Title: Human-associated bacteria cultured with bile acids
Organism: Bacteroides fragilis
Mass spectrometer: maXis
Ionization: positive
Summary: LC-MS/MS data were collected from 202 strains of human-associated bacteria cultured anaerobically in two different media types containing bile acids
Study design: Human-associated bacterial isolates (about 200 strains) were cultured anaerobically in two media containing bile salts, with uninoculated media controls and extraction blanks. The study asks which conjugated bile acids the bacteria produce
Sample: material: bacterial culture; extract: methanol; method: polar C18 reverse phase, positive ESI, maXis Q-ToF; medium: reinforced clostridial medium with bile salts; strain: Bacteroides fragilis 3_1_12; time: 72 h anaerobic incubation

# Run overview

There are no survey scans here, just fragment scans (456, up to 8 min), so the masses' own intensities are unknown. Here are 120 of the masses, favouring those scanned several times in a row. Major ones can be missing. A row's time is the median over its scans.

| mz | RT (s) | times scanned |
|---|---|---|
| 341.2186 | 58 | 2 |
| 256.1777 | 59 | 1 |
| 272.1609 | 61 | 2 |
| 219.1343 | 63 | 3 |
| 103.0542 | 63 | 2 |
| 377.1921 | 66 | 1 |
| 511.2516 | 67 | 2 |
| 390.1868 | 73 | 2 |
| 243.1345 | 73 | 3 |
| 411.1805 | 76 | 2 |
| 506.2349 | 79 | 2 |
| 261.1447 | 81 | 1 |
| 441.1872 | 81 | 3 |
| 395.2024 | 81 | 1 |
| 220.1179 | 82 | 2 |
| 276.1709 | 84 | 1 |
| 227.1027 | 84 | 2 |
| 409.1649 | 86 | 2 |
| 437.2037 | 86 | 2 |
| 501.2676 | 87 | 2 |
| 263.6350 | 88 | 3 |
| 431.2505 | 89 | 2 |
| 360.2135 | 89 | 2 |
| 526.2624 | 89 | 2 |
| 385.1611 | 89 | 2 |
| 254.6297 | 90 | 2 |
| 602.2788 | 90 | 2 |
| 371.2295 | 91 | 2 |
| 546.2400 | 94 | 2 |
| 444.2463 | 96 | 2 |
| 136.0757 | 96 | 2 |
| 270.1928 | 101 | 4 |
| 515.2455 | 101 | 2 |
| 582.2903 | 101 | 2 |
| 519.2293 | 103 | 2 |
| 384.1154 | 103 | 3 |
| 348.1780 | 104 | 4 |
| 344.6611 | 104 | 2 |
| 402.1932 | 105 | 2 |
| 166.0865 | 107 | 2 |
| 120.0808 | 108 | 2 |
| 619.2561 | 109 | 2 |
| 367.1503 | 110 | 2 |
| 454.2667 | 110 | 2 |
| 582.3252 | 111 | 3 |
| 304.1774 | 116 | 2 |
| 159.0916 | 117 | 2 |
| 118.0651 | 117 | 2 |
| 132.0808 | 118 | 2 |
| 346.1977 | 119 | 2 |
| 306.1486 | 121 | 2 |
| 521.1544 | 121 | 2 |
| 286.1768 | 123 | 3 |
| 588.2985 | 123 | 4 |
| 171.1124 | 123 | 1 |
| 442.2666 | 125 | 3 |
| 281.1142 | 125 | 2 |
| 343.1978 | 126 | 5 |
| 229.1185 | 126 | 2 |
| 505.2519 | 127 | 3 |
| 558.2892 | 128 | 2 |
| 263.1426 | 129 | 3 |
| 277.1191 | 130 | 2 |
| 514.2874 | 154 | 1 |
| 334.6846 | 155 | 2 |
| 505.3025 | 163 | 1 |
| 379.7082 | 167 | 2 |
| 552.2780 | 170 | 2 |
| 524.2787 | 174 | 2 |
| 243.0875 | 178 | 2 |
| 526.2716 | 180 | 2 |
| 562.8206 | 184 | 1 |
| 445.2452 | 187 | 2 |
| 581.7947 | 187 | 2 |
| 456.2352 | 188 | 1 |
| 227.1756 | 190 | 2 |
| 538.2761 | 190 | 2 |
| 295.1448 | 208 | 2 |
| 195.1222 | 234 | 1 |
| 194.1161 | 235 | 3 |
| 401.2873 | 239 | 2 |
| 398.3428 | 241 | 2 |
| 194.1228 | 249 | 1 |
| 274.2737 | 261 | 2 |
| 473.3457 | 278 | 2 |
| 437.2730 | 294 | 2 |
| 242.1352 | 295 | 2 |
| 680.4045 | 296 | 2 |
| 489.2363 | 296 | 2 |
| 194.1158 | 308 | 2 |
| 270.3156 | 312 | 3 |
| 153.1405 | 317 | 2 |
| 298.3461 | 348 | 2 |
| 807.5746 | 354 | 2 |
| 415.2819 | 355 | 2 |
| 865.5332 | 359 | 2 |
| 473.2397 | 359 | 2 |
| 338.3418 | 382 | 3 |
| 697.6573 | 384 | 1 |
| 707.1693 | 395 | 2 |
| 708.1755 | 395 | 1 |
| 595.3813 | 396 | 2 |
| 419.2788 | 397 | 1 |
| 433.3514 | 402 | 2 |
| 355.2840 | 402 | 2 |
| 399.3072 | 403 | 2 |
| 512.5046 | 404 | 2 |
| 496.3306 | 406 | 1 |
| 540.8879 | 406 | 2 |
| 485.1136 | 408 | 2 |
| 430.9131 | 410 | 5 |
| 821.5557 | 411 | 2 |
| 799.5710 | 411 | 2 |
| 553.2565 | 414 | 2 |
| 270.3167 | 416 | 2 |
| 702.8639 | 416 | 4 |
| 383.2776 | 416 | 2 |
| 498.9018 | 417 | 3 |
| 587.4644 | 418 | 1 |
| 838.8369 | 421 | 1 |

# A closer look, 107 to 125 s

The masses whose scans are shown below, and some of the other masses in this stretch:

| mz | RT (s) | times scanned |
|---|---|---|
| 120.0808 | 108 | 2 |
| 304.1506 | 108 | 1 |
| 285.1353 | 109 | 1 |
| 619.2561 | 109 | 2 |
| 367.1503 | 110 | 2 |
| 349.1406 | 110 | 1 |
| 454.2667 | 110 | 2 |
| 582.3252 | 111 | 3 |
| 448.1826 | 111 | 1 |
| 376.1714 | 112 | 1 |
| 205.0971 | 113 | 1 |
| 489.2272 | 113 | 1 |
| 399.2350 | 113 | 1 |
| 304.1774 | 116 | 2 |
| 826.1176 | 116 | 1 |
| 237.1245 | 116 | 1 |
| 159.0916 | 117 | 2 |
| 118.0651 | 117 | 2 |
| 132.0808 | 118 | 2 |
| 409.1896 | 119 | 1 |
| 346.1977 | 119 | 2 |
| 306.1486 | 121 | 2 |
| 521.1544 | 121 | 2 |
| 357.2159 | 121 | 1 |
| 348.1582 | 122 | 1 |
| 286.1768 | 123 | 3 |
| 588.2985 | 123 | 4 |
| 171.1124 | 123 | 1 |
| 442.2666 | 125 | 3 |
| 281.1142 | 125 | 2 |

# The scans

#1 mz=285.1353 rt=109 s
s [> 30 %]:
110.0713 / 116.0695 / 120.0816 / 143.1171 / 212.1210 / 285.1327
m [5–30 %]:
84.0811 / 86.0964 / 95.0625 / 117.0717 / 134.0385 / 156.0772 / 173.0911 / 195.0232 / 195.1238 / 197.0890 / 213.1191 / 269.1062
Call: [M+H]+ of C15H16N4O2; a weak lead is CYCLO(-HIS-PHE), O=C1NC(Cc2cnc[nH]2)C(=O)NC1Cc1ccccc1 or something close to it. Confidence 0.56. Class: Carboxylic acids and derivatives.
Assigned peaks: 84.0811 C5H10N+ | 86.0964 C5H12N+ (C10H5N3O2 lost) | 110.0713 C5H8N3+ (C10H9NO2 lost) | 120.0816 C8H10N+ (C7H7N3O2 lost) | 156.0772 C6H10N3O2+ (C9H7N lost) | 285.1327 C15H17N4O2+ (precursor)

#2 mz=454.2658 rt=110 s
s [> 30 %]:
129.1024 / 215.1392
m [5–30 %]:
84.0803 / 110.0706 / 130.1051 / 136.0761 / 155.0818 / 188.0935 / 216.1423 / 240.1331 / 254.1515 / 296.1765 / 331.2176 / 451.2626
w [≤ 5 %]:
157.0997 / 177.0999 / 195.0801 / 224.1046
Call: C21H36N5O6+; most likely C21H35N5O6 as [M+H]+. No structure assigned. This scan alone may not settle the call. Confidence 0.92.
Ranked candidates for C21H35N5O6 [M+H]+: CC(C)C(NC(=O)C1CCCN1C(=O)C(CCCCN)NC(=O)C1CCC(=O)N1)C(=O)O (in silico): 0.20 | other: 0.80
Assigned peaks: 84.0803 C5H10N+ | 110.0706 C5H8N3+ | 129.1024 C6H13N2O+ | 136.0761 C8H10NO+ | 155.0818 C7H11N2O2+ | 188.0935 C9H10N5+ | 195.0801 C14H11O+ | 215.1392 C10H19N2O3+ | 240.1331 C11H18N3O3+ | 296.1765 C18H22N3O+

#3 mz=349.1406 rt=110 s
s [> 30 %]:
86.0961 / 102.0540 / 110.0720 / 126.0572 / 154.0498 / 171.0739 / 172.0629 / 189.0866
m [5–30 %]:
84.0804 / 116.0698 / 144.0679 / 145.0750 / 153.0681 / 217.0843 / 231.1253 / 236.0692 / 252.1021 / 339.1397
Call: C17H21N2O6+; most likely C17H20N2O6 as [M+H]+. No structure assigned. This scan alone may not settle the call. Confidence 0.82.
Assigned peaks: 84.0804 C5H10N+ | 86.0961 C5H12N+ | 102.0540 C4H8NO2+ | 116.0698 C5H10NO2+ | 144.0679 C9H8N2+• | 145.0750 C9H9N2+ | 154.0498 C7H8NO3+ (C10H13NO3 lost) | 172.0629 C10H8N2O+• | 189.0866 C7H13N2O4+ (C10H8O2 lost) | 231.1253 C14H17NO2+• | 236.0692 C15H10NO2+ | 252.1021 C16H14NO2+

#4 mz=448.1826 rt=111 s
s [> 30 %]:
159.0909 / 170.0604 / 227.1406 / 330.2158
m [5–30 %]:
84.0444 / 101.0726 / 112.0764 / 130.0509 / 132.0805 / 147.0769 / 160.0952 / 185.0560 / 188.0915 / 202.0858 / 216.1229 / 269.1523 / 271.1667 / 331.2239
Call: C20H26N5O7+; most likely C20H25N5O7 as [M+H]+. No structure assigned. This scan alone may not settle the call. Confidence 0.72.
Ranked candidates for C20H25N5O7 [M+H]+: NC(=O)CCC(NC(=O)C(CC(=O)O)NC(=O)C(N)Cc1c[nH]c2ccccc12)C(=O)O: 0.16 | NC(=O)CC(NC(=O)C(CCC(=O)O)NC(=O)C(N)Cc1c[nH]c2ccccc12)C(=O)O: 0.08 | NC(=O)CC(NC(=O)C(Cc1c[nH]c2ccccc12)NC(=O)C(N)CCC(=O)O)C(=O)O: 0.03 | other: 0.73
Assigned peaks: 84.0444 C4H6NO+ | 112.0764 C6H10NO+ | 132.0805 C9H10N+ | 147.0769 C5H11N2O3+ | 159.0909 C10H11N2+ | 170.0604 C11H8NO+ | 185.0560 C7H9N2O4+ | 188.0915 C8H14NO4+ | 202.0858 C12H12NO2+ | 216.1229 C10H18NO4+ | 227.1406 C14H17N3+•

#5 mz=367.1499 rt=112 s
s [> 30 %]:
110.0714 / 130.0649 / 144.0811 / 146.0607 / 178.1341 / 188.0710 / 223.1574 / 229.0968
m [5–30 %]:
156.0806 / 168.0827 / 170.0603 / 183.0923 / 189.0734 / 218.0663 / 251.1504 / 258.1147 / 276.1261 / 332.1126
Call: [M+H]+ of C17H22N2O7; probably 1-beta-D-Glucopyranosyl-L-tryptophan, NC(Cc1cn(C2OC(CO)C(O)C(O)C2O)c2ccccc12)C(=O)O or a near isomer. Confidence 0.70.
Ranked candidates for C17H22N2O7 [M+H]+: 1-beta-D-Glucopyranosyl-L-tryptophan, NC(Cc1cn(C2OC(CO)C(O)C(O)C2O)c2ccccc12)C(=O)O: 0.16 | Tryptophan 2-C-mannoside, NC(Cc1c(C2OC(CO)C(O)C(O)C2O)[nH]c2ccccc12)C(=O)O: 0.05 | other: 0.79
Assigned peaks: 130.0649 C9H8N+ | 144.0811 C10H10N+ | 146.0607 C9H8NO+ | 156.0806 C11H10N+ | 170.0603 C11H8NO+ (C6H15NO6 lost) | 178.1341 C12H18O+• | 183.0923 C12H11N2+ (C5H12O7 lost) | 188.0710 C11H10NO2+ (C6H13NO5 lost) | 218.0663 C8H12NO6+ (C9H11NO lost) | 223.1574 C13H21NO2+• | 229.0968 C13H13N2O2+ (C4H10O5 lost) | 332.1126 C17H18NO6+ (H2O + NH3 lost)

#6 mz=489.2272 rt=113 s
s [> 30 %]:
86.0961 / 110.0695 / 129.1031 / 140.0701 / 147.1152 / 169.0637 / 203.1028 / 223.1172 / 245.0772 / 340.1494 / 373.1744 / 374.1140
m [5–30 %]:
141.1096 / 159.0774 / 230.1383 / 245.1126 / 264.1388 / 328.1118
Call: By mass alone: 129.1031 C6H13N2O+, 86.0961 C5H12N+. Often a marker: 86.0961 (leucine or isoleucine immonium); isomers are possible.

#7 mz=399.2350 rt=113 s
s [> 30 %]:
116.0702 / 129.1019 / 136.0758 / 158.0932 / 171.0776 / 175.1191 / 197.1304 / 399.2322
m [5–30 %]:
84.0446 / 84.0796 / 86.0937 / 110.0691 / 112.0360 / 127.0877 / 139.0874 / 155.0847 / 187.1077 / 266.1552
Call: C17H31N6O5+; most likely C17H30N6O5 as [M+H]+. No structure assigned. Confidence 0.72.
Assigned peaks: 84.0446 C4H6NO+ | 116.0702 C5H10NO2+ | 129.1019 C6H13N2O+ | 136.0758 C8H10NO+ | 139.0874 C7H11N2O+ | 155.0847 C12H11+ | 158.0932 C6H12N3O2+ | 175.1191 C6H15N4O2+ | 187.1077 C8H15N2O3+ | 399.2322 C17H31N6O5+ (precursor)

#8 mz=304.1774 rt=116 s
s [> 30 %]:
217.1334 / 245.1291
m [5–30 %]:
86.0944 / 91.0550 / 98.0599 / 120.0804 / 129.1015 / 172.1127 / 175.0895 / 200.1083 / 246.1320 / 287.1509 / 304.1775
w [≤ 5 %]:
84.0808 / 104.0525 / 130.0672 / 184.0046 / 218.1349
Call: [M+H]+ of C15H21N5O2; probably N=C(N)NCCCC1NC(=O)C(Cc2ccccc2)NC1=O or a near isomer. Confidence 0.74.
Assigned peaks: 84.0808 C5H10N+ | 91.0550 C7H7+ | 98.0599 C5H8NO+ | 120.0804 C8H10N+ (C7H12N4O2 lost) | 129.1015 C6H13N2O+ (C9H9N3O lost) | 172.1127 C12H14N+ (C3H8N4O2 lost) | 217.1334 C13H17N2O+ (C2H5N3O lost) | 245.1291 C14H17N2O2+ (CH5N3 lost) | 287.1509 C15H19N4O2+ (NH3 lost) | 304.1775 C15H22N5O2+ (precursor)

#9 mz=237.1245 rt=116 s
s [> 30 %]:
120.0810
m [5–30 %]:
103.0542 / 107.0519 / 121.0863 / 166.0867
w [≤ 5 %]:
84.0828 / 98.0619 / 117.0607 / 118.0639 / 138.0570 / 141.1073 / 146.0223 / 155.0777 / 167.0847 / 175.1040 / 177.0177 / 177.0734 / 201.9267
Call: C12H17N2O3+; most likely C12H16N2O3 as [M+H]+. No structure assigned. This scan alone may not settle the call. Confidence 0.90.
Ranked candidates for C12H16N2O3 [M+H]+: Ala-phe, CC(N)C(=O)NC(Cc1ccccc1)C(=O)O: 0.15 | other: 0.85
Assigned peaks: 103.0542 C8H7+ (C4H10N2O3 lost) | 120.0810 C8H10N+ (C4H7NO3 lost) | 166.0867 C9H12NO2+ (C3H5NO lost)

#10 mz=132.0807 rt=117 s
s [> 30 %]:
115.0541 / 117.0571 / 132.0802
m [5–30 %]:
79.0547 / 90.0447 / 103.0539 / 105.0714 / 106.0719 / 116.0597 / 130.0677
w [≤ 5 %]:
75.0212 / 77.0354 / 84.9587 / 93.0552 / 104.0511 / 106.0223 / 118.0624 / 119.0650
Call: Ion formula C9H10N+; adduct and structure open. This scan alone may not settle the call. Confidence 0.97.
Assigned peaks: 79.0547 C6H7+ (C3H3N lost) | 103.0539 C8H7+ (CH3N lost) | 115.0541 C9H7+ (NH3 lost) | 117.0571 C8H7N+• | 132.0802 C9H10N+ (precursor)

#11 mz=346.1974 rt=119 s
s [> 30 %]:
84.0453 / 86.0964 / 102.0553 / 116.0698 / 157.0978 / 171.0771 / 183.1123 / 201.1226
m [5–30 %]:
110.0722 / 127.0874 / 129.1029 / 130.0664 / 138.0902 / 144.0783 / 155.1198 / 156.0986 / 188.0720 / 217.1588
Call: C15H28N3O6+; most likely C15H27N3O6 as [M+H]+. No structure assigned. Confidence 0.79.
Ranked candidates for C15H27N3O6 [M+H]+: Glu-Val-Val, CC(C)C(NC(=O)C(NC(=O)C(N)CCC(=O)O)C(C)C)C(=O)O: 0.13 | other: 0.87
Assigned peaks: 84.0453 C4H6NO+ | 86.0964 C5H12N+ | 102.0553 C4H8NO2+ | 116.0698 C5H10NO2+ | 127.0874 C6H11N2O+ | 129.1029 C6H13N2O+ | 157.0978 C7H13N2O2+ (C8H15NO4 lost) | 171.0771 C7H11N2O3+ (C8H17NO3 lost) | 183.1123 C9H15N2O2+ (C6H13NO4 lost) | 201.1226 C9H17N2O3+ (C6H11NO3 lost)

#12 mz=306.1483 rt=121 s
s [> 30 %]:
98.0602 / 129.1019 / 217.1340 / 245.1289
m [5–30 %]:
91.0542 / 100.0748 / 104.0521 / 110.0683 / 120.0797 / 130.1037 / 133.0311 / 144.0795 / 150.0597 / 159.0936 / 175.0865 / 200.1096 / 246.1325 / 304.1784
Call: Best ion formula, uncertain: C12H24N3O4S+. This scan alone may not settle the call.

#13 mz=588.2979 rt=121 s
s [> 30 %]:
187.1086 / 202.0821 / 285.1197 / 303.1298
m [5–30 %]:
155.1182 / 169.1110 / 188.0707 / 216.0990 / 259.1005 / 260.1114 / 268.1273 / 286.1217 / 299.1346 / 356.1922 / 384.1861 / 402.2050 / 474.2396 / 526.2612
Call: Best ion formula, uncertain: C24H42N7O10+. This scan alone may not settle the call. Confidence 0.67.
Assigned peaks: 155.1182 C8H15N2O+ | 187.1086 C8H15N2O3+ | 188.0707 C11H10NO2+ | 202.0821 C7H12N3O4+ | 526.2612 C22H36N7O8+ (C2H6O2 lost)

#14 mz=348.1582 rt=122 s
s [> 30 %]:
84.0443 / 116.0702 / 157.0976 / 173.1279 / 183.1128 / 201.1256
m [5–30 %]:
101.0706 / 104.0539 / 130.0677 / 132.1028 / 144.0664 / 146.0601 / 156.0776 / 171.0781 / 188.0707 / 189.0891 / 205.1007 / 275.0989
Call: Best ion formula, uncertain: C14H26N3O5S+. Confidence 0.59.
Ranked candidates for C14H25N3O5S [M+H]+: Thr-Met-Pro, CSCCC(NC(=O)C(N)C(C)O)C(=O)N1CCCC1C(=O)O: 0.14 | other: 0.86
Assigned peaks: 84.0443 C4H6NO+ | 101.0706 C4H9N2O+ | 116.0702 C5H10NO2+ | 130.0677 C6H12NS+ | 132.1028 C6H14NO2+ | 144.0664 C6H10NO3+ | 146.0601 C9H8NO+ | 156.0776 C6H10N3O2+ (C8H16O3S lost) | 157.0976 C7H13N2O2+ (C7H13NO3S lost) | 171.0781 C10H9N3+• | 173.1279 C8H17N2O2+ (C6H9NO3S lost) | 183.1128 C9H15N2O2+ (C5H11NO3S lost) | 188.0707 C11H10NO2+ | 189.0891 C10H11N3O+• | 201.1256 C12H15N3+• | 205.1007 C8H17N2O2S+ (C6H9NO3 lost)

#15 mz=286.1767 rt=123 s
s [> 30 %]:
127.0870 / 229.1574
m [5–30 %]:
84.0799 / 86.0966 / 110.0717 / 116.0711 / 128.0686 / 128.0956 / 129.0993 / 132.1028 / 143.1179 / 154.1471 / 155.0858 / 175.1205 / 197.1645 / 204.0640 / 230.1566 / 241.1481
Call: C13H24N3O4+; most likely C13H23N3O4 as [M+H]+. No structure assigned. Confidence 0.88.
Ranked candidates for C13H23N3O4 [M+H]+: Gly-Pro-Ile, CCC(C)C(NC(=O)C1CCCN1C(=O)CN)C(=O)O: 0.14 | Gly-Pro-Leu, CC(C)CC(NC(=O)C1CCCN1C(=O)CN)C(=O)O: 0.10 | other: 0.76
Assigned peaks: 84.0799 C5H10N+ | 86.0966 C5H12N+ | 110.0717 C5H8N3+ (C8H16O4 lost) | 116.0711 C5H10NO2+ (C8H14N2O2 lost) | 127.0870 C6H11N2O+ (C7H13NO3 lost) | 132.1028 C6H14NO2+ (C7H10N2O2 lost) | 143.1179 C7H15N2O+ (C6H9NO3 lost) | 155.0858 C12H11+ | 197.1645 C11H21N2O+ (C2H3NO3 lost)

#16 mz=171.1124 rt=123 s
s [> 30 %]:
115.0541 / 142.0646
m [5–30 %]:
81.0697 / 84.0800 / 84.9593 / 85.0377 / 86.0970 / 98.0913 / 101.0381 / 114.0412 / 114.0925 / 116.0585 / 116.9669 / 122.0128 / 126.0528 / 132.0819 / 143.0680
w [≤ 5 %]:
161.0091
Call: Best ion formula, uncertain: C8H15N2O2+. Much of the strong signal is not assigned to this ion.

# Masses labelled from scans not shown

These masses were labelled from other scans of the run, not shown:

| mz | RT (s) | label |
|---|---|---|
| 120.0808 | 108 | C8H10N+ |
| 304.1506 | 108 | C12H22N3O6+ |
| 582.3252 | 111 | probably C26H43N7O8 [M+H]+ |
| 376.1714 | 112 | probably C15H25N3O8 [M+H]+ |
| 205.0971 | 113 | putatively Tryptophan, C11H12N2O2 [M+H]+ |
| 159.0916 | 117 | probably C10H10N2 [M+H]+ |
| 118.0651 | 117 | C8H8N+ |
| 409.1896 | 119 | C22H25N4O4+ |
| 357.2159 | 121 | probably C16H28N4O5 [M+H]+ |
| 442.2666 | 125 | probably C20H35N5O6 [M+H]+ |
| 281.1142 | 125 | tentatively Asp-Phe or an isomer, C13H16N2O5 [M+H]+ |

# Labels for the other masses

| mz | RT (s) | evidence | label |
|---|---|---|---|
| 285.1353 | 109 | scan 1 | tentatively CYCLO(-HIS-PHE) or an isomer, C15H16N4O2 [M+H]+ |
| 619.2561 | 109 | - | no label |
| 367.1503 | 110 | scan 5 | likely 1-beta-D-Glucopyranosyl-L-tryptophan or an isomer, C17H22N2O7 [M+H]+ |
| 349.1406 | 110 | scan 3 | probably C17H20N2O6 [M+H]+ |
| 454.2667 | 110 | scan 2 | probably C21H35N5O6 [M+H]+ |
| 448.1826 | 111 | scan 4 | probably C20H25N5O7 [M+H]+ |
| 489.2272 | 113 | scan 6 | no label |
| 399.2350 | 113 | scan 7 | probably C17H30N6O5 [M+H]+ |
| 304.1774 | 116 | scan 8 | likely N=C(N)NCCCC1NC(=O)C(Cc2ccccc2)NC1=O or an isomer, C15H21N5O2 [M+H]+ |
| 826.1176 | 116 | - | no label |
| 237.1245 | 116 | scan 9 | probably C12H16N2O3 [M+H]+ |
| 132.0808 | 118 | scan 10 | probably C9H10N+ |
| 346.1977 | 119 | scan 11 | probably C15H27N3O6 [M+H]+ |
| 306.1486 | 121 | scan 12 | tentatively C12H24N3O4S+ |
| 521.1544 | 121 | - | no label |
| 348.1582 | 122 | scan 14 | tentatively C14H26N3O5S+ |
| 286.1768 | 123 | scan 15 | probably C13H23N3O4 [M+H]+ |
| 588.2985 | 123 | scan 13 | tentatively C24H42N7O10+ |
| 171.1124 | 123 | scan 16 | tentatively C8H15N2O2+ (the spectrum may be mixed) |